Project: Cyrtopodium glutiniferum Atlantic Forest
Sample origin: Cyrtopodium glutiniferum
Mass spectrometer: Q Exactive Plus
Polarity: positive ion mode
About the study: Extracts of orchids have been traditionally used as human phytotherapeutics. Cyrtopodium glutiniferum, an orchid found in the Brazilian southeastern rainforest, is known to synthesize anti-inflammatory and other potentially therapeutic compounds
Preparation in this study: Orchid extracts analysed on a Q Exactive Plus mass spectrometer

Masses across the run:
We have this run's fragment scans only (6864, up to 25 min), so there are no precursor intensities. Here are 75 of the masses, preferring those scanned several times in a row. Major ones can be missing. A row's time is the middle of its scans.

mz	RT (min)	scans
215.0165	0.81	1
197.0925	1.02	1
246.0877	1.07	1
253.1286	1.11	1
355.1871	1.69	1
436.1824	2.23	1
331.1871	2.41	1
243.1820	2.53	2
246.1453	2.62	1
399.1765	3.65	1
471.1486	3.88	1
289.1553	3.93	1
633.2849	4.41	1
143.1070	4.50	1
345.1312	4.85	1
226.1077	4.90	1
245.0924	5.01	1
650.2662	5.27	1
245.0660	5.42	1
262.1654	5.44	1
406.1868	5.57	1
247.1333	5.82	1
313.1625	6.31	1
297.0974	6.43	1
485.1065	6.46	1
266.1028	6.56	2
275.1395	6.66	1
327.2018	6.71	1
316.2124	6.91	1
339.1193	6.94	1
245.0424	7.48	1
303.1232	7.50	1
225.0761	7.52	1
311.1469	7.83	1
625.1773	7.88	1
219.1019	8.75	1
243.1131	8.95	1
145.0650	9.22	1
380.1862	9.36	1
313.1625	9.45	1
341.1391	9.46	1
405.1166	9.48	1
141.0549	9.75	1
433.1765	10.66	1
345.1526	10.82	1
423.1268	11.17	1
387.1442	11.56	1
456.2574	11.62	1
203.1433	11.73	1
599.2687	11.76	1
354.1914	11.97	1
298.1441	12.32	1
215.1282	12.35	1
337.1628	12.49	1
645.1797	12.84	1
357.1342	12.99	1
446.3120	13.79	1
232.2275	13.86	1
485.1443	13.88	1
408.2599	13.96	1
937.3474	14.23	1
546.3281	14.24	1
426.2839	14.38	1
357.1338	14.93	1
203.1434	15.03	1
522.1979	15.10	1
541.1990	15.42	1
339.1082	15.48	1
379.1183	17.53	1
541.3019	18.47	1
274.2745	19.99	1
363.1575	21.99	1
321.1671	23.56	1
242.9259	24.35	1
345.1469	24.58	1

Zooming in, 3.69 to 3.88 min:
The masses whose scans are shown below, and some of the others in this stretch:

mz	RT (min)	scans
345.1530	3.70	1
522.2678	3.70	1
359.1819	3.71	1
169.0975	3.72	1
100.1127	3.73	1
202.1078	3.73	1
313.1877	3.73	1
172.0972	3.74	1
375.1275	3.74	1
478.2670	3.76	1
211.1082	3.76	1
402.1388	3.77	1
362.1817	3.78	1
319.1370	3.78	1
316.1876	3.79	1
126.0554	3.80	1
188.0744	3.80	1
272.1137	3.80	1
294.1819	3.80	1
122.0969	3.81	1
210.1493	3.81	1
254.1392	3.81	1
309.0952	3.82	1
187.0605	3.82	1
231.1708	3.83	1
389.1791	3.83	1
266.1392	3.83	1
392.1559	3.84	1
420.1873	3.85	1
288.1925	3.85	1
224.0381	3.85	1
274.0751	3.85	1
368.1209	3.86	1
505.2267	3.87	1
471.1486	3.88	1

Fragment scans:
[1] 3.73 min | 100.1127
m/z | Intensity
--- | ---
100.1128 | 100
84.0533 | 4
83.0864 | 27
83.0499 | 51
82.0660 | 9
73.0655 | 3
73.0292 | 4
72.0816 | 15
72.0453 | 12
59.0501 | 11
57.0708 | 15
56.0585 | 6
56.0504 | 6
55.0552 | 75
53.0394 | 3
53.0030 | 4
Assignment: C6H14N+; most likely C6H13N as [M+H]+. No structure assigned.
Peaks:
53.0394 C4H5+
55.0552 C4H7+
56.0504 C3H6N+
57.0708 C4H9+
72.0816 C4H10N+
83.0864 C6H11+
100.1128 precursor

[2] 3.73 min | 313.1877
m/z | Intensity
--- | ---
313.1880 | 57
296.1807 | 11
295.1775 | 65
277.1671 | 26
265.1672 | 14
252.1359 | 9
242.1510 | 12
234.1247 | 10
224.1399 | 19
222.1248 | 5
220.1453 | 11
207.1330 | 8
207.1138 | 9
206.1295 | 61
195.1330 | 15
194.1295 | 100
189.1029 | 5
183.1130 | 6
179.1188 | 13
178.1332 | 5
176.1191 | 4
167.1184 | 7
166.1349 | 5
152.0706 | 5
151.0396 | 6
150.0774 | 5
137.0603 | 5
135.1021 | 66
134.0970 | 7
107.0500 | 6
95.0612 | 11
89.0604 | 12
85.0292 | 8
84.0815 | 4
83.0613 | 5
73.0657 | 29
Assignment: Ion formula probably C14H25N4O4+.
Peaks:
73.0657 C4H9O+
83.0613 C4H7N2+
84.0815 C5H10N+
85.0292 C4H5O2+
95.0612 C5H7N2+
107.0500 C7H7O+
134.0970 C9H12N+
135.1021 C6H15O3+
137.0603 C8H9O2+
150.0774 C5H12NO4+
151.0396 C8H7O3+
152.0706 C8H10NO2+
166.1349 C9H16N3+
167.1184 C9H15N2O+
176.1191 C10H14N3+
179.1188 C10H15N2O+
183.1130 C9H15N2O2+
189.1029 C11H13N2O+
194.1295 C10H16N3O+
206.1295 C11H16N3O+
207.1138 C11H15N2O2+
220.1453 C12H18N3O+
222.1248 C11H16N3O2+
224.1399 C11H18N3O2+
234.1247 C12H16N3O2+
242.1510 C11H20N3O3+
252.1359 C12H18N3O3+
265.1672 C13H21N4O2+
277.1671 C14H21N4O2+
295.1775 C14H23N4O3+
313.1880 precursor

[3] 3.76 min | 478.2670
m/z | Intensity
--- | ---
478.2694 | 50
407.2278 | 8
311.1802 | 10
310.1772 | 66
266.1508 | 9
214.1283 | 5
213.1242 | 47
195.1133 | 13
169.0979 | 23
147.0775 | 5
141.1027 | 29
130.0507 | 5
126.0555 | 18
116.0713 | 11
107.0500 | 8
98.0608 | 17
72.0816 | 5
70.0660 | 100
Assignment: C23H36N5O6+; most likely C23H35N5O6 as [M+H]+. No structure assigned. Class: Polypeptides.
Possible structures for C23H35N5O6 [M+H]+ (probability):
CC(N)C(=O)N1CCCC1C(=O)N1CCCC1C(=O)N1CCCC1C(=O)N1CCCC1C(=O)O, p=52%
none of these, p=48%
Peaks:
70.0660 C4H8N+
72.0816 C4H10N+
98.0608 C5H8NO+
107.0500 C7H7O+
116.0713 C5H10NO2+
126.0555 C6H8NO2+
130.0507 C5H8NO3+
141.1027 C7H13N2O+
147.0775 C5H11N2O3+
169.0979 C8H13N2O2+
195.1133 C10H15N2O2+
213.1242 C10H17N2O3+
266.1508 C13H20N3O3+
310.1772 C15H24N3O4+
478.2694 precursor

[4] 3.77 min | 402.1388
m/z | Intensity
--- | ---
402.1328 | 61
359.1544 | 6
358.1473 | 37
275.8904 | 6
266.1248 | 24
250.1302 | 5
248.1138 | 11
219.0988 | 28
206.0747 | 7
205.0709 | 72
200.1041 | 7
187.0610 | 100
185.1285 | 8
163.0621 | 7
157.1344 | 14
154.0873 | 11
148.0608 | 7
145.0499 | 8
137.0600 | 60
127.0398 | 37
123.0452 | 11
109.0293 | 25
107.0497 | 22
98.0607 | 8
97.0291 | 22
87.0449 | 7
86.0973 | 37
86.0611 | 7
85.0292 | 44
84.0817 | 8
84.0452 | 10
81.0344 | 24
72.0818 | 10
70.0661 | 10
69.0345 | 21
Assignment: Low-mass fragments fit 157.1344 C8H17N2O+, 154.0873 C8H12NO2+, 127.0398 C6H7O3+, 109.0293 C6H5O2+, 107.0497 C7H7O+, 98.0607 C5H8NO+, 97.0291 C5H5O2+, 87.0449 C4H7O2+, 86.0973 C5H12N+, 85.0292 C4H5O2+, 84.0452 C4H6NO+. No formula scored well. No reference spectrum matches.

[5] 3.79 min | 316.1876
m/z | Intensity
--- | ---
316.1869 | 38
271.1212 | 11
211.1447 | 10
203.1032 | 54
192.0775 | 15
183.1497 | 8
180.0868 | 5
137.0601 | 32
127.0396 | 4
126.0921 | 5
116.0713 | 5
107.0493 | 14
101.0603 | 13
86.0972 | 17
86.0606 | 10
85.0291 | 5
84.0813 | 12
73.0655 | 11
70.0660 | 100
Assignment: C14H26N3O5+; most likely C14H25N3O5 as [M+H]+. No structure assigned.
Peaks:
70.0660 C4H8N+
73.0655 C4H9O+
84.0813 C5H10N+
85.0291 C4H5O2+
86.0606 C4H8NO+
86.0972 C5H12N+
101.0603 C5H9O2+
107.0493 C7H7O+
116.0713 C5H10NO2+
126.0921 C7H12NO+
127.0396 C6H7O3+
137.0601 C8H9O2+
180.0868 C6H14NO5+
183.1497 C10H19N2O+
203.1032 C8H15N2O4+
211.1447 C11H19N2O2+
316.1869 precursor

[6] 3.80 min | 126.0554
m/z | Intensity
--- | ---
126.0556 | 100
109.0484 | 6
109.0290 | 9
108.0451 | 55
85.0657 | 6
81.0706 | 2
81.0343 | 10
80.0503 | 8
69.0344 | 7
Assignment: Ion formula C6H8NO2+; adduct and structure open.
Peaks:
69.0344 C4H5O+
80.0503 C5H6N+
81.0343 C5H5O+
108.0451 C6H6NO+
109.0290 C6H5O2+
126.0556 precursor

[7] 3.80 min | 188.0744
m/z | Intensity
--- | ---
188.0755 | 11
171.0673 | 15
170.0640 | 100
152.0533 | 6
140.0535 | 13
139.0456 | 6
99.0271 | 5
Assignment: Ion formula C8H14NO2S+; adduct and structure open. Class: Azoles.
Peaks:
99.0271 C5H7S+
140.0535 C7H10NS+
152.0533 C8H10NS+
170.0640 C8H12NOS+
188.0755 precursor

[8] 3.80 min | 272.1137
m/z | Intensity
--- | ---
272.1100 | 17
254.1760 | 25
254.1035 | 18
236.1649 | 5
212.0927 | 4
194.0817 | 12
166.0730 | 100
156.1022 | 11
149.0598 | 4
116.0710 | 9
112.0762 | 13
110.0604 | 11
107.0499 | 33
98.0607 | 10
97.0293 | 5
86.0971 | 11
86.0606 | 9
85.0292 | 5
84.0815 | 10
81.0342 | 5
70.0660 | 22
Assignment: Precursor loses H2O to 254.1035, C6H10O5 to 110.0604. Low-mass fragments fit 166.0730 C6H8N5O+, 116.0710 C5H10NO2+, 112.0762 C6H10NO+, 110.0604 C6H8NO+, 107.0499 C7H7O+, 98.0607 C5H8NO+, 97.0293 C5H5O2+, 86.0971 C5H12N+, 86.0606 C4H8NO+, 85.0292 C4H5O2+, 84.0815 C5H10N+, 81.0342 C5H5O+. No formula scored well. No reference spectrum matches.

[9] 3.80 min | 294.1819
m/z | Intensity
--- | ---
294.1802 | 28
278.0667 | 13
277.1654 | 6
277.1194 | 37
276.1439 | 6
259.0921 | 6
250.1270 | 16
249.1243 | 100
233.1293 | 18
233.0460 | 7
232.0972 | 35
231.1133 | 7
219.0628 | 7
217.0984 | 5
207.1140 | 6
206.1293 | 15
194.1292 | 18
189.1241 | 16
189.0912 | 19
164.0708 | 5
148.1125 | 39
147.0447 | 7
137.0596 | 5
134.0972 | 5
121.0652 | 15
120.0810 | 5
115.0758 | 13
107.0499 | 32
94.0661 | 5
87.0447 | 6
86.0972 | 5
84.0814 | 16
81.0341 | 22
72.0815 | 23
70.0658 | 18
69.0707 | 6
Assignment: Ion formula probably C15H24N3O3+. The call may need more than this one scan.
Possible structures for C15H23N3O3 [M+H]+ (probability):
Lysylphenylalanine, NCCCCC(N)C(=O)NC(Cc1ccccc1)C(=O)O, p=25%
phenylalanyllysine, NCCCCC(NC(=O)C(N)Cc1ccccc1)C(=O)O, p=3%
none of these, p=72%
Peaks:
69.0707 C5H9+
70.0658 C4H8N+
72.0815 C4H10N+
81.0341 C5H5O+
84.0814 C5H10N+
86.0972 C5H12N+
87.0447 C4H7O2+
94.0661 C6H8N+
107.0499 C7H7O+
115.0758 C6H11O2+
120.0810 C8H10N+
121.0652 C8H9O+
134.0972 C9H12N+
137.0596 C8H9O2+
147.0447 C9H7O2+
148.1125 C10H14N+
164.0708 C9H10NO2+
189.0912 C12H13O2+
189.1241 C8H17N2O3+
194.1292 C10H16N3O+
206.1293 C11H16N3O+
207.1140 C11H15N2O2+
217.0984 C12H13N2O2+
231.1133 C13H15N2O2+
233.1293 C13H17N2O2+
249.1243 C13H17N2O3+
294.1802 precursor

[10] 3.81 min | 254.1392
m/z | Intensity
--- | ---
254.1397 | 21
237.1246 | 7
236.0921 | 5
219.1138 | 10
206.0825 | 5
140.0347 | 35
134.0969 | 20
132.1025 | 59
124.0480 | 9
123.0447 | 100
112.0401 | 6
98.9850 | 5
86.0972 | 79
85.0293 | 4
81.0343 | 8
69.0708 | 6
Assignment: C13H20NO4+; most likely C13H19NO4 as [M+H]+. No structure assigned.
Peaks:
69.0708 C5H9+
81.0343 C5H5O+
85.0293 C4H5O2+
86.0972 C5H12N+
112.0401 C5H6NO2+
123.0447 C7H7O2+
132.1025 C6H14NO2+
134.0969 C9H12N+
140.0347 C6H6NO3+
206.0825 C11H12NO3+
254.1397 precursor

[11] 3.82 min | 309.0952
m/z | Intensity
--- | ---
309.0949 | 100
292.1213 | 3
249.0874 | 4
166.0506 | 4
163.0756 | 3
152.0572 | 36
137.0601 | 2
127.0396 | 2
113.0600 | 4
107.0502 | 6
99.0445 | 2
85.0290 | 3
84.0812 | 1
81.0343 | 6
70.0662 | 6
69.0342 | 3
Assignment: Low-mass fragments fit 113.0600 C6H9O2+, 107.0502 C7H7O+, 85.0290 C4H5O2+, 81.0343 C5H5O+, 69.0342 C4H5O+. No formula scored well. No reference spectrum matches.

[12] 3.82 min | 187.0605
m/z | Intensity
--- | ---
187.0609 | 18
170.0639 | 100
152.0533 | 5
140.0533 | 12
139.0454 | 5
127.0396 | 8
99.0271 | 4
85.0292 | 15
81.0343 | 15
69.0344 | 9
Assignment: Ion formula probably C8H11O5+. Much of the strong signal is not assigned to this ion.

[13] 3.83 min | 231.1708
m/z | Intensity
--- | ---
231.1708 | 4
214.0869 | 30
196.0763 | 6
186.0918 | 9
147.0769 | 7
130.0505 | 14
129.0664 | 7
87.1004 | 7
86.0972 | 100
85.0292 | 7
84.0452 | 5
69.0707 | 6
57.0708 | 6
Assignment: Tentatively ValylIsoleucine, CCC(C)C(NC(=O)C(N)C(C)C)C(=O)O or a related isomer (C11H22N2O3, [M+H]+). Class: Carboxylic acids and derivatives.
Peaks:
57.0708 C4H9+
69.0707 C5H9+
84.0452 C4H6NO+
85.0292 C4H5O2+
86.0972 C5H12N+
129.0664 C5H9N2O2+
130.0505 C5H8NO3+
147.0769 C5H11N2O3+
231.1708 precursor

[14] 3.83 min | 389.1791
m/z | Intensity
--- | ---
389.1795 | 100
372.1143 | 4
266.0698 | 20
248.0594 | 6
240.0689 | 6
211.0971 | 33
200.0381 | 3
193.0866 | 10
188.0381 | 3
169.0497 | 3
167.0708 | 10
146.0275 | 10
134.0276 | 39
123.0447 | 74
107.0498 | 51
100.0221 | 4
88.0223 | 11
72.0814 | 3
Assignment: Low-mass fragments fit 123.0447 C7H7O2+, 107.0498 C7H7O+. No formula scored well. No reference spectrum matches.

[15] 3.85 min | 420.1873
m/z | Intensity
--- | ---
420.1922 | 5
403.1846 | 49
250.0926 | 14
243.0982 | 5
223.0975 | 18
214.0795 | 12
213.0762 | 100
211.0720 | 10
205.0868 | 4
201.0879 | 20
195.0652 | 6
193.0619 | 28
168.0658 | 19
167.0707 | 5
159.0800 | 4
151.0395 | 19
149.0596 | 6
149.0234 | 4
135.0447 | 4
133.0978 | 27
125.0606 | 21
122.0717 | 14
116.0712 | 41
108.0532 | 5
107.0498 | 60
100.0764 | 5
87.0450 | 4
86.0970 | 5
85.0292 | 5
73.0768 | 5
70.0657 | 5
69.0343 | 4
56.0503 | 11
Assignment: Ion formula probably C18H30NO10+.
Peaks:
69.0343 C4H5O+
85.0292 C4H5O2+
87.0450 C4H7O2+
107.0498 C7H7O+
125.0606 C7H9O2+
135.0447 C8H7O2+
149.0234 C8H5O3+
149.0596 C9H9O2+
151.0395 C8H7O3+
167.0707 C9H11O3+
168.0658 C8H10NO3+
205.0868 C12H13O3+
213.0762 C10H13O5+
223.0975 C12H15O4+
250.0926 C9H16NO7+
420.1922 precursor

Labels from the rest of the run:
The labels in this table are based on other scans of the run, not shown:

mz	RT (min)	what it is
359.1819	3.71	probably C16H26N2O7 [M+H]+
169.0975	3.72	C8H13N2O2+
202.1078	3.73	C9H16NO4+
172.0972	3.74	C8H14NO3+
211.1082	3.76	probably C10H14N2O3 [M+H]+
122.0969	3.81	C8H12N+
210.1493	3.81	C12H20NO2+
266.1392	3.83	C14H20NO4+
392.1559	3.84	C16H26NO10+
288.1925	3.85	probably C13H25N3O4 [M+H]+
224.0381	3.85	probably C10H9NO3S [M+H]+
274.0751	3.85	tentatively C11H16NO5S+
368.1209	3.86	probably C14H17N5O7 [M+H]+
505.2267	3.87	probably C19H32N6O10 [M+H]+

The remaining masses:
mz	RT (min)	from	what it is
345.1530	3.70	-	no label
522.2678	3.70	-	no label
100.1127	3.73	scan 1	probably C6H13N [M+H]+
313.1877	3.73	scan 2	tentatively C14H25N4O4+
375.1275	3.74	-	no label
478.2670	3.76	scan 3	probably C23H35N5O6 [M+H]+
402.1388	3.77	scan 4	no label
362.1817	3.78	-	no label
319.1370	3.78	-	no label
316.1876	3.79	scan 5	probably C14H25N3O5 [M+H]+
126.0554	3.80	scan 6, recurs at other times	C6H8NO2+ (perhaps background, or a peak's tail)
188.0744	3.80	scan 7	C8H14NO2S+
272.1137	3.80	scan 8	no label
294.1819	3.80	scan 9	tentatively C15H24N3O3+
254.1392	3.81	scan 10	probably C13H19NO4 [M+H]+
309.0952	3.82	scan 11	no label
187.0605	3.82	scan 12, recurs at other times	tentatively C8H11O5+ (the spectrum may be mixed) (perhaps background, or a peak's tail)
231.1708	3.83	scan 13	tentatively ValylIsoleucine or an isomer, C11H22N2O3 [M+H]+
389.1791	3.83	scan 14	no label
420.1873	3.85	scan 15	tentatively C18H30NO10+
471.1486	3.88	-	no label